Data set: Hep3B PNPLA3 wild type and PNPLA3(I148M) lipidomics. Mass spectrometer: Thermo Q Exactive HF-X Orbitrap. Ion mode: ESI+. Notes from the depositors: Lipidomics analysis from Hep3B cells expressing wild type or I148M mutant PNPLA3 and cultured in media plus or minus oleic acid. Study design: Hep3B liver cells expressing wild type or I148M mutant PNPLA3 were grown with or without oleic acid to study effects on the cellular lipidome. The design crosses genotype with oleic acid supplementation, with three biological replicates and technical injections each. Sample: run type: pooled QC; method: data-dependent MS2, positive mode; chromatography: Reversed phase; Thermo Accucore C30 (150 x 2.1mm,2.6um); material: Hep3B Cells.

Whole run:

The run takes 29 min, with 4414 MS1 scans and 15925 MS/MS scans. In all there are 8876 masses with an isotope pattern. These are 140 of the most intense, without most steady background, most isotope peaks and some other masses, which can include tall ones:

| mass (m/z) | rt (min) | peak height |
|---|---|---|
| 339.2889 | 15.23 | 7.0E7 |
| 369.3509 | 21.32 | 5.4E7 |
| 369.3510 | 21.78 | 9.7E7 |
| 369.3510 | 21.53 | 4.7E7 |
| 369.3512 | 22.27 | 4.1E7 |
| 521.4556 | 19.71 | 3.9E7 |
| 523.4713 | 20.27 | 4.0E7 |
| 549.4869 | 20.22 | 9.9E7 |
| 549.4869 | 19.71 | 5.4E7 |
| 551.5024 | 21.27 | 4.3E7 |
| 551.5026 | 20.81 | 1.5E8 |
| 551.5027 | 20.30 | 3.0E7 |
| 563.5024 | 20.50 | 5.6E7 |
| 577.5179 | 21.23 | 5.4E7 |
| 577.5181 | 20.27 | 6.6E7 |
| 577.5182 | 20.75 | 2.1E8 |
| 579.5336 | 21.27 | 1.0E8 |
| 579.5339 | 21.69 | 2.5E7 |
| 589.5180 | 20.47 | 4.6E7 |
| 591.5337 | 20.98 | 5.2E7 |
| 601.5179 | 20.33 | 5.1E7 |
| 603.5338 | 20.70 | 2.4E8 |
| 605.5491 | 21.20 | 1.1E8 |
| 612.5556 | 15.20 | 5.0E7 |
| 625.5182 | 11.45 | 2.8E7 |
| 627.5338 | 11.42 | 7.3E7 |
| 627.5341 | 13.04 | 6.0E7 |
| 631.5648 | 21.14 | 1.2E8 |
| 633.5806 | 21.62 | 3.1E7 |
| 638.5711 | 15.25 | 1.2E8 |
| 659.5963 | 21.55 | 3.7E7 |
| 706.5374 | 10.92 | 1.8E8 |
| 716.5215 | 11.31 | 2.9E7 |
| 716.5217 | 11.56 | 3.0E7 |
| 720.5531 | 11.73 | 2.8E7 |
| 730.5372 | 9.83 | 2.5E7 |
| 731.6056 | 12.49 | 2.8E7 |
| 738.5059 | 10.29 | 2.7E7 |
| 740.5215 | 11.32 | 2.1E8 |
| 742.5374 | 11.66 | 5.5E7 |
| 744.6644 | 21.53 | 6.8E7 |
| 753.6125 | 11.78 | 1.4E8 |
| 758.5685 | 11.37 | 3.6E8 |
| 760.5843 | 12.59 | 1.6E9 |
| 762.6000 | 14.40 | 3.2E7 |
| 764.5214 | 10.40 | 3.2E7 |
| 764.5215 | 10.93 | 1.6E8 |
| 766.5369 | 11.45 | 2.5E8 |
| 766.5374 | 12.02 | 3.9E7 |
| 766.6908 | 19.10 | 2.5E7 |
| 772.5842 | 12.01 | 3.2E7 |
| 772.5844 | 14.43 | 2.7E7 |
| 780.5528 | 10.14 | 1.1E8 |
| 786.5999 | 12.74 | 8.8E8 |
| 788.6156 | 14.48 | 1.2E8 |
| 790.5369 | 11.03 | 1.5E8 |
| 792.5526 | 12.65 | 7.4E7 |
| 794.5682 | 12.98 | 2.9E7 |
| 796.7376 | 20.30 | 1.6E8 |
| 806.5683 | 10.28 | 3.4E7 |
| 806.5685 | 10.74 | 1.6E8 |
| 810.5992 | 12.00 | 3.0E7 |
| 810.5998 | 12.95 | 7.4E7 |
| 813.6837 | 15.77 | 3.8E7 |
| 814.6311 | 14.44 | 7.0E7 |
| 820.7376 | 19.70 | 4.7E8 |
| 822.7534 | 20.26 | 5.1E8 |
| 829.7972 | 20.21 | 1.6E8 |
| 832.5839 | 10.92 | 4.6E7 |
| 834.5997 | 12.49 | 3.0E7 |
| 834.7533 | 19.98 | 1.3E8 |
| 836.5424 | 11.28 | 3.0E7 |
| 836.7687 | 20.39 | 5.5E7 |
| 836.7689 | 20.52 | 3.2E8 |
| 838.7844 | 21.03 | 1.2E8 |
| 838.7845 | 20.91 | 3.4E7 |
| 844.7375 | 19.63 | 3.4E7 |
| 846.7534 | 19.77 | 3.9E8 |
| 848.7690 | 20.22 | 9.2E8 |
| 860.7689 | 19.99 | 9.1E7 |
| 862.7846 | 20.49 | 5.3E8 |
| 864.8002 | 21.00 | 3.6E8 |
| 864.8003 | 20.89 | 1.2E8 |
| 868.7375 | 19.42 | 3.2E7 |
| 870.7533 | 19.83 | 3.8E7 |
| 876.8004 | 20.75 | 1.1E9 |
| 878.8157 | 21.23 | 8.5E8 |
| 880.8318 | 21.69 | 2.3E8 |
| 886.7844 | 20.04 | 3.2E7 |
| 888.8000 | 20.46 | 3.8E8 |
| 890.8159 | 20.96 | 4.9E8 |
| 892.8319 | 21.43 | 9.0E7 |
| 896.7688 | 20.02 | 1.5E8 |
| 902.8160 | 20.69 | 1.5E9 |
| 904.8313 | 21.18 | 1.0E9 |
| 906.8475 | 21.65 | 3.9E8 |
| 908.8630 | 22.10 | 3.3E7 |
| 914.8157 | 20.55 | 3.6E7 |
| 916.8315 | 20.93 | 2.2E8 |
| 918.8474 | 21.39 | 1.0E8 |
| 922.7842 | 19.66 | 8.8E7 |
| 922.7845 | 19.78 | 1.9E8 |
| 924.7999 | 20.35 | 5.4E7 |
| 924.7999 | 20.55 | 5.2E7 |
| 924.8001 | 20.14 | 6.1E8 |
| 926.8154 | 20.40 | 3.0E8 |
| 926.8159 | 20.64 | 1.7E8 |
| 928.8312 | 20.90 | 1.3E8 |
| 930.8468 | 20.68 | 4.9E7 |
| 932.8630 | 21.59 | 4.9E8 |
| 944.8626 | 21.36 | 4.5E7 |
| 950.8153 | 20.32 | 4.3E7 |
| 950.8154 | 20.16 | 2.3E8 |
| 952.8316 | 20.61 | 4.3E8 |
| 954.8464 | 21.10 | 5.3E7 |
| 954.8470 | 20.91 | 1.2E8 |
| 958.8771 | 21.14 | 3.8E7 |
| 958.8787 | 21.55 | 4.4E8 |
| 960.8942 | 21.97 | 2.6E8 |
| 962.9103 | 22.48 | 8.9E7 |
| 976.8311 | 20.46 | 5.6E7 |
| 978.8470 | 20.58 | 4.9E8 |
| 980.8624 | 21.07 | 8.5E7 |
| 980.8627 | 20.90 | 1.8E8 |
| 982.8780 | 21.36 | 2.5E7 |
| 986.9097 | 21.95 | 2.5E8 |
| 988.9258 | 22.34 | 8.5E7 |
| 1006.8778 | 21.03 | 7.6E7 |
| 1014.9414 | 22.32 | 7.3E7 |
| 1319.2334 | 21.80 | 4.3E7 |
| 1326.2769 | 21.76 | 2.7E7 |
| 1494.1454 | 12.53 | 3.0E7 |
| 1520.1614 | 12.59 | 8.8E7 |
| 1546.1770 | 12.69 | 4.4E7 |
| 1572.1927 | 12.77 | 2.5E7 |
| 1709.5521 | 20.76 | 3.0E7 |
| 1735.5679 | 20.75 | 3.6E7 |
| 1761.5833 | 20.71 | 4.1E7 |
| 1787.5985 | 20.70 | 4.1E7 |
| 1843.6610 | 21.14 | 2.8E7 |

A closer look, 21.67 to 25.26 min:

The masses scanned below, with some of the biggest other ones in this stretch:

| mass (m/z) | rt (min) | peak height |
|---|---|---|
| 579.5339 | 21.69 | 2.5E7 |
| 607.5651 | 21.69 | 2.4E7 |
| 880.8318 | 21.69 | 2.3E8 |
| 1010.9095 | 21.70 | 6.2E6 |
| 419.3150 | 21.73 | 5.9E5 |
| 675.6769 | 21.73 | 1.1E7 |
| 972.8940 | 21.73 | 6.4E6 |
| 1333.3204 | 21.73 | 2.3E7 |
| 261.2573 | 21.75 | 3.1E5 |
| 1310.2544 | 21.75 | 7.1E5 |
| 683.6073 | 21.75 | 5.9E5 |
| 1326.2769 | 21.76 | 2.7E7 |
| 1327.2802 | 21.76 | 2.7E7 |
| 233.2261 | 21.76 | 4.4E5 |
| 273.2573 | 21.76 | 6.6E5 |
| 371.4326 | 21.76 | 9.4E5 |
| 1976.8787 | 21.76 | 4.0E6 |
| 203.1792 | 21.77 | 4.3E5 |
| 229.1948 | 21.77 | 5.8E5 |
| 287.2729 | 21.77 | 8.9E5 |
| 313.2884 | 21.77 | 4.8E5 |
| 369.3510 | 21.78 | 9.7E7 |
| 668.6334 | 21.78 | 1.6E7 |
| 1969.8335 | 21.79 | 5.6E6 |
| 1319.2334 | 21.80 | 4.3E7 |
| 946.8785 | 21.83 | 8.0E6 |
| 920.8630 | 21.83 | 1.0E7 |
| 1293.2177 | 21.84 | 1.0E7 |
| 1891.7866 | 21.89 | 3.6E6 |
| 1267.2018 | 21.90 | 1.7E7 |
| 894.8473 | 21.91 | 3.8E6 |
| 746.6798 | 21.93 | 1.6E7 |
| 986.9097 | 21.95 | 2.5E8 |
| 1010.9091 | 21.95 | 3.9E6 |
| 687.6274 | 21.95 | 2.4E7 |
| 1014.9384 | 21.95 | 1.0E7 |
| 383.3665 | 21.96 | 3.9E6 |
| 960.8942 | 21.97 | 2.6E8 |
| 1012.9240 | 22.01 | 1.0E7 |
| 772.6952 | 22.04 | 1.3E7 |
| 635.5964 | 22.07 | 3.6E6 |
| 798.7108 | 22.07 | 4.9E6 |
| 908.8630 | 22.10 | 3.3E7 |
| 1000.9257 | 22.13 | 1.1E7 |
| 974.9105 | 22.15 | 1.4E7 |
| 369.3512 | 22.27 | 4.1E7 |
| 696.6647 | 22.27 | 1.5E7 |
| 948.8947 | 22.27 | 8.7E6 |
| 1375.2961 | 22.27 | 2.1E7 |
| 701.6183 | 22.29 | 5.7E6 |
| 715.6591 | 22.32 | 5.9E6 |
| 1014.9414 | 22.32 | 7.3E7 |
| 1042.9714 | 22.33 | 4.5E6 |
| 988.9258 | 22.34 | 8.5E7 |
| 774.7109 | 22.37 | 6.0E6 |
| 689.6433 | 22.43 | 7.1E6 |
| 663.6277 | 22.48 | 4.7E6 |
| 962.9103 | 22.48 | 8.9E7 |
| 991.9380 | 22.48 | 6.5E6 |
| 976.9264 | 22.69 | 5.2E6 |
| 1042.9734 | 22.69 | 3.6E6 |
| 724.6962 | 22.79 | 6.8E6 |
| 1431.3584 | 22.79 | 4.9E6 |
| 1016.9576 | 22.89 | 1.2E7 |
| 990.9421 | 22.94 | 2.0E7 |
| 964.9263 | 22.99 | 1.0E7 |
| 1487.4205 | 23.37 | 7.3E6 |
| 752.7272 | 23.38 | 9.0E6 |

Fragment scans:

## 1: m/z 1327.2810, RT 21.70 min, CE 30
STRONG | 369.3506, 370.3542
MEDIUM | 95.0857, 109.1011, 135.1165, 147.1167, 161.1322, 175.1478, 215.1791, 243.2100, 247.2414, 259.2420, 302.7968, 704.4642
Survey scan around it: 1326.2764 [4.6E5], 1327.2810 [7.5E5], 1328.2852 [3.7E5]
No formula scored well. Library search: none.

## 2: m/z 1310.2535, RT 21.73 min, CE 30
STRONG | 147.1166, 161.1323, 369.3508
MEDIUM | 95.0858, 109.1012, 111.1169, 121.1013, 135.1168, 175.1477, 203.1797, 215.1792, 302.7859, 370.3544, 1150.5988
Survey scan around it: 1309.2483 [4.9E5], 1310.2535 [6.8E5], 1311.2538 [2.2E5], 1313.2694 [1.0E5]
No formula scored well. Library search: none.

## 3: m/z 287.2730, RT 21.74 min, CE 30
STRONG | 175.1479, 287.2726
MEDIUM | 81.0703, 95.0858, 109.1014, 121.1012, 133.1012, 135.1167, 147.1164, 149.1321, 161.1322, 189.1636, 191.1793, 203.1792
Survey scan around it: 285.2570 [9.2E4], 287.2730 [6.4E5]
Composition C21H35+; not identified further.
Peak assignments:
- m/z 287.2726 C21H35+ (precursor)
- m/z 203.1792 C15H23+ (C6H12 lost)
- m/z 191.1793 C14H23+ (C7H12 lost)
- m/z 189.1636 C14H21+ (C7H14 lost)
- m/z 175.1479 C13H19+
- m/z 161.1322 C12H17+
- m/z 149.1321 C11H17+
- m/z 147.1164 C11H15+
- m/z 135.1167 C10H15+
- m/z 133.1012 C10H13+
- m/z 121.1012 C9H13+
- m/z 109.1014 C8H13+
- m/z 95.0858 C7H11+
- m/z 81.0703 C6H9+

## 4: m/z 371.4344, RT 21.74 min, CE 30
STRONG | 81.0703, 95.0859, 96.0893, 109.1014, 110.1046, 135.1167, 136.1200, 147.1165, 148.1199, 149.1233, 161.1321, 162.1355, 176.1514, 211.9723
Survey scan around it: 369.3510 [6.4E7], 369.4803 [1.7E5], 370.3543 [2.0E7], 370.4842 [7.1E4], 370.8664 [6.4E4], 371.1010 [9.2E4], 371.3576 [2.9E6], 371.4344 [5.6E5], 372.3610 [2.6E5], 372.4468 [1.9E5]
No formula scored well. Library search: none. The spectrum may be mixed.

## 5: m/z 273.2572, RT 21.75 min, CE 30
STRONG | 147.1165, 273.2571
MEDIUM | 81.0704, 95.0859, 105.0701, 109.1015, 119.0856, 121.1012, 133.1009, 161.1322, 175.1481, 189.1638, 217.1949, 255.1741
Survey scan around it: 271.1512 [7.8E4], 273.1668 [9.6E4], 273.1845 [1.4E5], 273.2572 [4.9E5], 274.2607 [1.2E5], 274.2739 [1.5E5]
Composition C20H33+; not identified further.
Peak assignments:
- m/z 273.2571 C20H33+ (precursor)
- m/z 217.1949 C16H25+ (C4H8 lost)
- m/z 189.1638 C14H21+ (C6H12 lost)
- m/z 175.1481 C13H19+ (C7H14 lost)
- m/z 161.1322 C12H17+
- m/z 147.1165 C11H15+
- m/z 133.1009 C10H13+
- m/z 121.1012 C9H13+
- m/z 119.0856 C9H11+
- m/z 109.1015 C8H13+
- m/z 105.0701 C8H9+
- m/z 95.0859 C7H11+
- m/z 81.0704 C6H9+

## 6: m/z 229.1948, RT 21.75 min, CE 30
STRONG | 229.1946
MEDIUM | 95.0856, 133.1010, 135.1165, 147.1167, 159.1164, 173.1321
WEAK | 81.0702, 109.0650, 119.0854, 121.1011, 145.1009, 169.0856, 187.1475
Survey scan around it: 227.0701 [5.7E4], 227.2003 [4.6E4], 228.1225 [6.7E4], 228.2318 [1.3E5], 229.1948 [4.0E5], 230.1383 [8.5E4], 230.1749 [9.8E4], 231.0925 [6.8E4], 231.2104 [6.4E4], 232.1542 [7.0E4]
Composition C17H25+; not identified further.
Peak assignments:
- m/z 229.1946 C17H25+ (precursor)
- m/z 173.1321 C13H17+ (C4H8 lost)
- m/z 159.1164 C12H15+ (C5H10 lost)
- m/z 147.1167 C11H15+ (C6H10 lost)
- m/z 145.1009 C11H13+ (C6H12 lost)
- m/z 135.1165 C10H15+ (C7H10 lost)
- m/z 133.1010 C10H13+ (C7H12 lost)
- m/z 121.1011 C9H13+
- m/z 119.0854 C9H11+
- m/z 95.0856 C7H11+
- m/z 81.0702 C6H9+

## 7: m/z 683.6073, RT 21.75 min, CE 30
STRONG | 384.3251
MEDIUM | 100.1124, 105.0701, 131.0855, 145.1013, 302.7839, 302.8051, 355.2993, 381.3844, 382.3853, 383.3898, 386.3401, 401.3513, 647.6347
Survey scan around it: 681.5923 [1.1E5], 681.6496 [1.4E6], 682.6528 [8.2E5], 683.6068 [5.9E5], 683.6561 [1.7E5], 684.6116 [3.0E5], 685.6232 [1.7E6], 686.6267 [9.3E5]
Tentative formulas, best first: C42H84O4P+, score 0.08. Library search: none.

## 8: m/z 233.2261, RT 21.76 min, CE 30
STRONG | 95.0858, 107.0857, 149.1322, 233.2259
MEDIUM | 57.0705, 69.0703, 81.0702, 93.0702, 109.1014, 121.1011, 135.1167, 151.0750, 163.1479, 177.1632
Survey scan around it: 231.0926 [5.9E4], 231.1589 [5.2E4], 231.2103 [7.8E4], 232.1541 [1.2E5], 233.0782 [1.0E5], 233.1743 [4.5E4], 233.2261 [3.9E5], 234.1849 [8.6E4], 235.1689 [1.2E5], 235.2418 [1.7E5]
Composition C17H29+; not identified further.
Ranked candidates for C17H30O [M+H-H2O]+:
- 11% heptadeca-7,9,12-trien-6-ol, CCCCC=CCC=CC=CC(O)CCCCC
- 4% C=CCCCCCC(O)C=CC=CCCCCC (in silico)
- 85% other
Peak assignments:
- m/z 233.2259 C17H29+ (precursor)
- m/z 177.1632 C13H21+ (C4H8 lost)
- m/z 163.1479 C12H19+ (C5H10 lost)
- m/z 149.1322 C11H17+ (C6H12 lost)
- m/z 135.1167 C10H15+ (C7H14 lost)
- m/z 121.1011 C9H13+
- m/z 109.1014 C8H13+
- m/z 107.0857 C8H11+
- m/z 95.0858 C7H11+
- m/z 93.0702 C7H9+
- m/z 81.0702 C6H9+
- m/z 69.0703 C5H9+
- m/z 57.0705 C4H9+

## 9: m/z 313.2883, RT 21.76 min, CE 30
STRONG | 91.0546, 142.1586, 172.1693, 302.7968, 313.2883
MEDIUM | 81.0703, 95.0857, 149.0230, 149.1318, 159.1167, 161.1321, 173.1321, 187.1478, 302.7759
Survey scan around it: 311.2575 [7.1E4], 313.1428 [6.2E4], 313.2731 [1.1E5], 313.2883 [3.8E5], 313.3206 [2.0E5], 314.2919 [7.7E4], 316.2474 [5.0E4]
Tentative composition C23H37+.
Ranked candidates for C23H36 [M+H]+:
- 9% C=C(C)C1CCC2C3CC=C4CC(C)CCC4(C)C3CCC12C
- 7% CC1CC=C2CC3C(CCC4CCCCC43C)C3CCC1C23C
- 6% CC1CCC2(C)C(=CCC3C4=CCC(C(C)(C)C)C4CCC32)C1
- 5% CC=C1C(C)CC2C3CC=C4CC(C)CCC4(C)C3CCC12C
- 73% other
Peak assignments:
- m/z 313.2883 C23H37+ (precursor)
- m/z 187.1478 C14H19+
- m/z 173.1321 C13H17+
- m/z 161.1321 C12H17+
- m/z 159.1167 C12H15+
- m/z 95.0857 C7H11+
- m/z 91.0546 C7H7+
- m/z 81.0703 C6H9+

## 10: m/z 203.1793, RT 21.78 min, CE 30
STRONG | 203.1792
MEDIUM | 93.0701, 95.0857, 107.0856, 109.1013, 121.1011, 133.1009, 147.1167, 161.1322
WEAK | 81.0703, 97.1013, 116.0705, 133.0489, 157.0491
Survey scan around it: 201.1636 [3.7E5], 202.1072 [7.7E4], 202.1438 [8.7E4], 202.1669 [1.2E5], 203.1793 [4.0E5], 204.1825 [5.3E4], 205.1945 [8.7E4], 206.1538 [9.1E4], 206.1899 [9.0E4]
Appears at about the same time as scan 3, whose fragments include this mass, so it may be a piece broken off in the ion source. Going by this scan only: Composition C15H23+; not identified further.
Peak assignments:
- m/z 203.1792 C15H23+ (precursor)
- m/z 161.1322 C12H17+ (C3H6 lost)
- m/z 147.1167 C11H15+ (C4H8 lost)
- m/z 133.1009 C10H13+ (C5H10 lost)
- m/z 121.1011 C9H13+ (C6H10 lost)
- m/z 109.1013 C8H13+ (C7H10 lost)
- m/z 107.0856 C8H11+ (C7H12 lost)
- m/z 97.1013 C7H13+
- m/z 95.0857 C7H11+
- m/z 93.0701 C7H9+
- m/z 81.0703 C6H9+

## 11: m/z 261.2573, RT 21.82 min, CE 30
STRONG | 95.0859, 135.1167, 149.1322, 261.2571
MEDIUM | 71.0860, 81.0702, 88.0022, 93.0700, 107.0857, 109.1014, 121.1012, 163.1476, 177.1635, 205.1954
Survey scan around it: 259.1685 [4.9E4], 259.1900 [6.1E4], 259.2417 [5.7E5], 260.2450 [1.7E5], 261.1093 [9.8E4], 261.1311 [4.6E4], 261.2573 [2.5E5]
Composition C19H33+; not identified further.
Peak assignments:
- m/z 261.2571 C19H33+ (precursor)
- m/z 205.1954 C15H25+ (C4H8 lost)
- m/z 177.1635 C13H21+ (C6H12 lost)
- m/z 163.1476 C12H19+ (C7H14 lost)
- m/z 149.1322 C11H17+
- m/z 135.1167 C10H15+
- m/z 121.1012 C9H13+
- m/z 109.1014 C8H13+
- m/z 107.0857 C8H11+
- m/z 95.0859 C7H11+
- m/z 93.0700 C7H9+
- m/z 81.0702 C6H9+
- m/z 71.0860 C5H11+

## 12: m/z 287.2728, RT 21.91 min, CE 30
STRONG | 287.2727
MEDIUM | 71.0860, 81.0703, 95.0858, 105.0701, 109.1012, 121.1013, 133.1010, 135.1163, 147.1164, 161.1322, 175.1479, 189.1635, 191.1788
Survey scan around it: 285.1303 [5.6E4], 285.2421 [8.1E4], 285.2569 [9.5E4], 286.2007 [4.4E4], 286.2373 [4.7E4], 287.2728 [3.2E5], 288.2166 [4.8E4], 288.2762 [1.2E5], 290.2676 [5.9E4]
Composition C21H35+; not identified further.
Peak assignments:
- m/z 287.2727 C21H35+ (precursor)
- m/z 189.1635 C14H21+ (C7H14 lost)
- m/z 175.1479 C13H19+
- m/z 161.1322 C12H17+
- m/z 147.1164 C11H15+
- m/z 135.1163 C10H15+
- m/z 133.1010 C10H13+
- m/z 121.1013 C9H13+
- m/z 109.1012 C8H13+
- m/z 105.0701 C8H9+
- m/z 95.0858 C7H11+
- m/z 81.0703 C6H9+
- m/z 71.0860 C5H11+

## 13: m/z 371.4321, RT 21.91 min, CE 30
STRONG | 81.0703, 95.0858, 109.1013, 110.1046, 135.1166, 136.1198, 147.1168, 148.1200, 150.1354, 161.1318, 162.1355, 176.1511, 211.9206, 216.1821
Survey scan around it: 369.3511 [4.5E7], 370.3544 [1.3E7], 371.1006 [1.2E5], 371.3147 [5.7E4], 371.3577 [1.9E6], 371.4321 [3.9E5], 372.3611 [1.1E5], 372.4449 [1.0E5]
No formula scored well. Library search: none. The spectrum may be mixed.

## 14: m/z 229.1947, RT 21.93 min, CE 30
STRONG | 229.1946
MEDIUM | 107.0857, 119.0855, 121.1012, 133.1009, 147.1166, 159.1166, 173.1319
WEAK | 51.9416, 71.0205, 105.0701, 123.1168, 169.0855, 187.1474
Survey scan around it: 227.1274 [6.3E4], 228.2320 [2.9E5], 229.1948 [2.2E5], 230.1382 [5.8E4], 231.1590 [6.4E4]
Composition C17H25+; not identified further.
Peak assignments:
- m/z 229.1946 C17H25+ (precursor)
- m/z 173.1319 C13H17+ (C4H8 lost)
- m/z 159.1166 C12H15+ (C5H10 lost)
- m/z 147.1166 C11H15+ (C6H10 lost)
- m/z 133.1009 C10H13+ (C7H12 lost)
- m/z 123.1168 C9H15+
- m/z 121.1012 C9H13+
- m/z 119.0855 C9H11+
- m/z 107.0857 C8H11+
- m/z 105.0701 C8H9+

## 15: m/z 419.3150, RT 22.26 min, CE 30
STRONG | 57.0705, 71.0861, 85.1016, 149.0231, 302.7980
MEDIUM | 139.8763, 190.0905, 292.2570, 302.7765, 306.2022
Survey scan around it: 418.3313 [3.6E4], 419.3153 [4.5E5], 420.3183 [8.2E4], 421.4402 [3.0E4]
Likely formula C26H42O4 ([M+H]+, ion C26H43O4+). Likely class: Benzene and substituted derivatives.
Peak assignments:
- m/z 149.0231 C8H5O3+
- m/z 85.1016 C6H13+
- m/z 71.0861 C5H11+
- m/z 57.0705 C4H9+

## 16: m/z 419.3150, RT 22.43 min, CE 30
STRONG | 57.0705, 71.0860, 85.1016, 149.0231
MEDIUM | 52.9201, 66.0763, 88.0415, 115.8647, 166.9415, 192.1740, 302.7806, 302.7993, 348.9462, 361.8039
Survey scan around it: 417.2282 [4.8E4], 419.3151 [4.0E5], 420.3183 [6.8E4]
Likely formula C26H42O4 ([M+H]+, ion C26H43O4+). This spectrum alone may not be enough to confirm it.
Peak assignments:
- m/z 149.0231 C8H5O3+
- m/z 85.1016 C6H13+
- m/z 71.0860 C5H11+
- m/z 57.0705 C4H9+

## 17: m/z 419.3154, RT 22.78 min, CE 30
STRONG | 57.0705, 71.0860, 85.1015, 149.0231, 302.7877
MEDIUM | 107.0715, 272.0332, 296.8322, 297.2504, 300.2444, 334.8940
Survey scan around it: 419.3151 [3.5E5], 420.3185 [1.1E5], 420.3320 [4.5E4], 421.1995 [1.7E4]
Likely formula C26H42O4 ([M+H]+, ion C26H43O4+).
Peak assignments:
- m/z 149.0231 C8H5O3+
- m/z 107.0715 C4H11O3+
- m/z 85.1015 C6H13+
- m/z 71.0860 C5H11+
- m/z 57.0705 C4H9+

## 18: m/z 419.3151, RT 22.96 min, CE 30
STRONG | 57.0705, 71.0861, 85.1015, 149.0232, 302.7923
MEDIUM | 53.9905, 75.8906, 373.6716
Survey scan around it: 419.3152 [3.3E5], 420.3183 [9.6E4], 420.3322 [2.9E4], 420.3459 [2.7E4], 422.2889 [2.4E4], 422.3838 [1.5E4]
Likely formula C26H42O4 ([M+H]+, ion C26H43O4+). Likely class: Benzene and substituted derivatives.
Peak assignments:
- m/z 149.0232 C8H5O3+
- m/z 85.1015 C6H13+
- m/z 71.0861 C5H11+
- m/z 57.0705 C4H9+

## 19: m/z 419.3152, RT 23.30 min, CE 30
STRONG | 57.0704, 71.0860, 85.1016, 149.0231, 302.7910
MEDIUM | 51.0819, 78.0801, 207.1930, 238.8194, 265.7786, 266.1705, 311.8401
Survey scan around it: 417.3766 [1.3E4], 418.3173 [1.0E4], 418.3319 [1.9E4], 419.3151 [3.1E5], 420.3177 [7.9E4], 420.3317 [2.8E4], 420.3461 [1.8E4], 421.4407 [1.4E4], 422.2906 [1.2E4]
Likely formula C26H42O4 ([M+H]+, ion C26H43O4+).
Peak assignments:
- m/z 149.0231 C8H5O3+
- m/z 85.1016 C6H13+
- m/z 71.0860 C5H11+
- m/z 57.0704 C4H9+

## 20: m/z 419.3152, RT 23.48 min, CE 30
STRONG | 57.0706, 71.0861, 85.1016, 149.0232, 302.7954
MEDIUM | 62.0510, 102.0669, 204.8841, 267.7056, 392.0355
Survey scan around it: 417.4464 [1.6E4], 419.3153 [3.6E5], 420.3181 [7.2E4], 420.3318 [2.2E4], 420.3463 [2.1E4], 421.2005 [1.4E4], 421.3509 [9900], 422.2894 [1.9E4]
Likely formula C26H42O4 ([M+H]+, ion C26H43O4+). Likely class: Benzene and substituted derivatives.
Peak assignments:
- m/z 149.0232 C8H5O3+
- m/z 85.1016 C6H13+
- m/z 71.0861 C5H11+
- m/z 57.0706 C4H9+

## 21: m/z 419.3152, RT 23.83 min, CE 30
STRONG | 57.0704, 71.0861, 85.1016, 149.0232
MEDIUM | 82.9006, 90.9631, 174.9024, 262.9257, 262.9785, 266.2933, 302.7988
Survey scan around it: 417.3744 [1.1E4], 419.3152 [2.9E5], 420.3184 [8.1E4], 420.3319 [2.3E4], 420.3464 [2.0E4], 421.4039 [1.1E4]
Likely formula C26H42O4 ([M+H]+, ion C26H43O4+). Likely class: Benzene and substituted derivatives.
Peak assignments:
- m/z 149.0232 C8H5O3+
- m/z 85.1016 C6H13+
- m/z 71.0861 C5H11+
- m/z 57.0704 C4H9+

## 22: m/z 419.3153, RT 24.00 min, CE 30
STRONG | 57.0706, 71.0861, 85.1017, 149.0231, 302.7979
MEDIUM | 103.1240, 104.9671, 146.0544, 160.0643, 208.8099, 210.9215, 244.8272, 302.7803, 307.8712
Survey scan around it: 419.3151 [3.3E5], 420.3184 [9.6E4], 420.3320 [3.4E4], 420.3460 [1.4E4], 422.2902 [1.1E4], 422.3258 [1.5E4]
Likely formula C26H42O4 ([M+H]+, ion C26H43O4+). This spectrum alone may not be enough to confirm it.
Peak assignments:
- m/z 149.0231 C8H5O3+
- m/z 85.1017 C6H13+
- m/z 71.0861 C5H11+
- m/z 57.0706 C4H9+

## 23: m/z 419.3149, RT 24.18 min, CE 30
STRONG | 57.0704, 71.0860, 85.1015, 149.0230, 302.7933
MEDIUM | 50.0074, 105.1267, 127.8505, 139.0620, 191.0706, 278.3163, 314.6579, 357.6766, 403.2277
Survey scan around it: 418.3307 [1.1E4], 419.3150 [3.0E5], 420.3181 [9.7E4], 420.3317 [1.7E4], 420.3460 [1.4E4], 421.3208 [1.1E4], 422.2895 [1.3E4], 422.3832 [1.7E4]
Likely formula C26H42O4 ([M+H]+, ion C26H43O4+). Likely class: Benzene and substituted derivatives.
Peak assignments:
- m/z 191.0706 C11H11O3+
- m/z 149.0230 C8H5O3+
- m/z 85.1015 C6H13+
- m/z 71.0860 C5H11+
- m/z 57.0704 C4H9+

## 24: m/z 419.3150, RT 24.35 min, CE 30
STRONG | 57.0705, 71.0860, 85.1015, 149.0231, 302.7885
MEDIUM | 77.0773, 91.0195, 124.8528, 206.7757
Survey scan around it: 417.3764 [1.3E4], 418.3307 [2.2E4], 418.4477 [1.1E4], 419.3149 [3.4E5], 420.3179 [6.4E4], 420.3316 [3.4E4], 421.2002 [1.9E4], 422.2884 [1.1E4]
Likely formula C26H42O4 ([M+H]+, ion C26H43O4+). Likely class: Benzene and substituted derivatives.
Peak assignments:
- m/z 149.0231 C8H5O3+
- m/z 85.1015 C6H13+
- m/z 71.0860 C5H11+
- m/z 57.0705 C4H9+

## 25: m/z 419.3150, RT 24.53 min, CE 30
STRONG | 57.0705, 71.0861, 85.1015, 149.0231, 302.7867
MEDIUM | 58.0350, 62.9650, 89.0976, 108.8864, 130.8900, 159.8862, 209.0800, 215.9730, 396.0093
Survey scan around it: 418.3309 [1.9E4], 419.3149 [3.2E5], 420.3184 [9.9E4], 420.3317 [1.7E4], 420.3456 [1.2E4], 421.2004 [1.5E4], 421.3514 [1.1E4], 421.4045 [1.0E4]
No formula scored well. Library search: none.

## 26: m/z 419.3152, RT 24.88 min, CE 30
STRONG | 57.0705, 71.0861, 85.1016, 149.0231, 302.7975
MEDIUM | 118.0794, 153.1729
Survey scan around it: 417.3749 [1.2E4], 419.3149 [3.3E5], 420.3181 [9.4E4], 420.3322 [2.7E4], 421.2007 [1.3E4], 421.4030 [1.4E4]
Likely formula C26H42O4 ([M+H]+, ion C26H43O4+). Likely class: Benzene and substituted derivatives.
Peak assignments:
- m/z 149.0231 C8H5O3+
- m/z 85.1016 C6H13+
- m/z 71.0861 C5H11+
- m/z 57.0705 C4H9+

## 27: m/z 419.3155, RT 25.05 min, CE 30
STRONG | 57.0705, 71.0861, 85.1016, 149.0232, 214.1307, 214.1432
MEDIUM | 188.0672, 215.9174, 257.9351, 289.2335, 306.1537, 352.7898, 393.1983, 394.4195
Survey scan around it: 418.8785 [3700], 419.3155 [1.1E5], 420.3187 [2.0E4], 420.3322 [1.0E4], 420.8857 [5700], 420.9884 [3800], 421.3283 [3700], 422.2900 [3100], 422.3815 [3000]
Likely formula C26H42O4 ([M+H]+, ion C26H43O4+). Some main peaks are unassigned, so the spectrum may be mixed.

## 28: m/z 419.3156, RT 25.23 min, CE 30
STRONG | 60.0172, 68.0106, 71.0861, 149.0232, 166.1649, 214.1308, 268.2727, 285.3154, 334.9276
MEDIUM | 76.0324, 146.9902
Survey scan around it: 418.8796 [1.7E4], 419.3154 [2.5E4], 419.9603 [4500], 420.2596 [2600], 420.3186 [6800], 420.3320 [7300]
Tentative composition C26H43O4+. This scan alone may not settle the call. Some main peaks are unassigned, so the spectrum may be mixed.

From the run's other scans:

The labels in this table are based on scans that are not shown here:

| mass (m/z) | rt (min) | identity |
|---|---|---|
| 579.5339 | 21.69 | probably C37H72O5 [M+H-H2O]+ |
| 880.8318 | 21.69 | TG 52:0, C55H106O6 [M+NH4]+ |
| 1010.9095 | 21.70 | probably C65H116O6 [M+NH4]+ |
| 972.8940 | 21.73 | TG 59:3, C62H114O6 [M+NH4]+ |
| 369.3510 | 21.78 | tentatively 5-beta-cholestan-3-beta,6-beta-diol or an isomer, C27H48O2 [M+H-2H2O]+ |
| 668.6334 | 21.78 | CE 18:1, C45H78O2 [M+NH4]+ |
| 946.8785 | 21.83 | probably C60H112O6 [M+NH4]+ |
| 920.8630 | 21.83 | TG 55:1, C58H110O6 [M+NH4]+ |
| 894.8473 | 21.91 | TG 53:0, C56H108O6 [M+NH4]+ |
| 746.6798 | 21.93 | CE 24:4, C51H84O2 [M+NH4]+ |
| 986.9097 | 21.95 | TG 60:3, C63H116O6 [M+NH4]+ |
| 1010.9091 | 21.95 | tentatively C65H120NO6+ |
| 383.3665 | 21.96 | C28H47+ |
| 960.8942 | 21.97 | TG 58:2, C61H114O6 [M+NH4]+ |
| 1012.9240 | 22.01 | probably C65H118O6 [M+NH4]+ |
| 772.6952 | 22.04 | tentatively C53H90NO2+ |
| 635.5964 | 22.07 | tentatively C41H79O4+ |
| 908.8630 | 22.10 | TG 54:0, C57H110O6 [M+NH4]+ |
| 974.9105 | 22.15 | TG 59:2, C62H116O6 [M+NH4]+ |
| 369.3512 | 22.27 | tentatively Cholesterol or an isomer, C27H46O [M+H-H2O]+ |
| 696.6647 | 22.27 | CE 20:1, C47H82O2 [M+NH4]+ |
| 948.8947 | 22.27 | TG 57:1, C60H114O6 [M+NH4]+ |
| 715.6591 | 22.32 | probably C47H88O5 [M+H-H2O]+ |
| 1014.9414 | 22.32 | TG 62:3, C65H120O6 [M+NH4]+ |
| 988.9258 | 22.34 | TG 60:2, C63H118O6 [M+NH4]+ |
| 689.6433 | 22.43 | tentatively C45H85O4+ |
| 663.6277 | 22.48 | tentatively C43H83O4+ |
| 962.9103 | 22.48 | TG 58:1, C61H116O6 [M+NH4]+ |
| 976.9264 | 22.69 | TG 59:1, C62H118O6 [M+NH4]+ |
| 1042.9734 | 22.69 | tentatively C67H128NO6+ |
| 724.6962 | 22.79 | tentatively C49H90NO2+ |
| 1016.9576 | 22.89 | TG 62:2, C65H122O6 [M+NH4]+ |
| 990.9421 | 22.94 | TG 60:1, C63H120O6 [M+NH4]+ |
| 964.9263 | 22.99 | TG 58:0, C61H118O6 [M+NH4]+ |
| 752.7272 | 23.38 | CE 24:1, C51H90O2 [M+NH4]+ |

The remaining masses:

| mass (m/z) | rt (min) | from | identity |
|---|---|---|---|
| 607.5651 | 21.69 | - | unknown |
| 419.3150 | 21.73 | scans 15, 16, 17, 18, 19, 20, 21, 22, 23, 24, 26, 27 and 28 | probably C26H42O4 [M+H]+ |
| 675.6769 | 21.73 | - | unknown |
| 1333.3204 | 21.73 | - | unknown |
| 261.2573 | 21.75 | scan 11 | C19H33+ |
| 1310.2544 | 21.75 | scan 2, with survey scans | probably an isotope peak of 1309.2495 |
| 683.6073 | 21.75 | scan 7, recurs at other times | unknown (perhaps background, or a peak's tail) |
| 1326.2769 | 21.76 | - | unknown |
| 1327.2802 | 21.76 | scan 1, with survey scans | probably an isotope peak of 1326.2769 |
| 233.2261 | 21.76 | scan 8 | C17H29+ |
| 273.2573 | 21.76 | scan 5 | C20H33+ |
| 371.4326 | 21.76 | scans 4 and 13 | unknown |
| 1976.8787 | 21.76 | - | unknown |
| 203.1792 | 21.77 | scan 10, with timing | C15H23+, probably an in-source fragment of the molecule that gives 287.2729 (C21H35+) |
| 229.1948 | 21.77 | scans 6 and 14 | C17H25+ |
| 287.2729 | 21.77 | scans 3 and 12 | C21H35+ |
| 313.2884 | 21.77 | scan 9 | tentatively C23H37+ |
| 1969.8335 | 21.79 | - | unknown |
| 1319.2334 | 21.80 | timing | probably [2M+NH4]+ of the molecule that gives 668.6334 (CE 18:1) |
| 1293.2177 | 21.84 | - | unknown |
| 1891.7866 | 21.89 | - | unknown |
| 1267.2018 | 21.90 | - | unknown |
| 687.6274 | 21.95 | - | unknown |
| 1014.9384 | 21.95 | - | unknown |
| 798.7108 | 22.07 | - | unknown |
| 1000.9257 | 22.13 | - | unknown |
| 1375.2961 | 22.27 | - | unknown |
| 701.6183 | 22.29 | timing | probably [M+Na]+ of the molecule that gives 696.6647 (CE 20:1) |
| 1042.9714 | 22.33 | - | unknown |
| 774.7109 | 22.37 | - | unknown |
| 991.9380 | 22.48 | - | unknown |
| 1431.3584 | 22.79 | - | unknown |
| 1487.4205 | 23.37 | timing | probably [2M+NH4]+ of the molecule that gives 752.7272 (CE 24:1) |

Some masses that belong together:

- At 21.78 min, 2 masses probably come from one molecule, CE 18:1 (C45H78O2): 668.6334 [M+NH4]+ and 1319.2334 [2M+NH4]+.
- At 22.27 min, 2 masses probably come from one molecule, CE 20:1 (C47H82O2): 696.6647 [M+NH4]+ and 701.6183 [M+Na]+.
- At 23.38 min, 2 masses probably come from one molecule, CE 24:1 (C51H90O2): 752.7272 [M+NH4]+ and 1487.4205 [2M+NH4]+.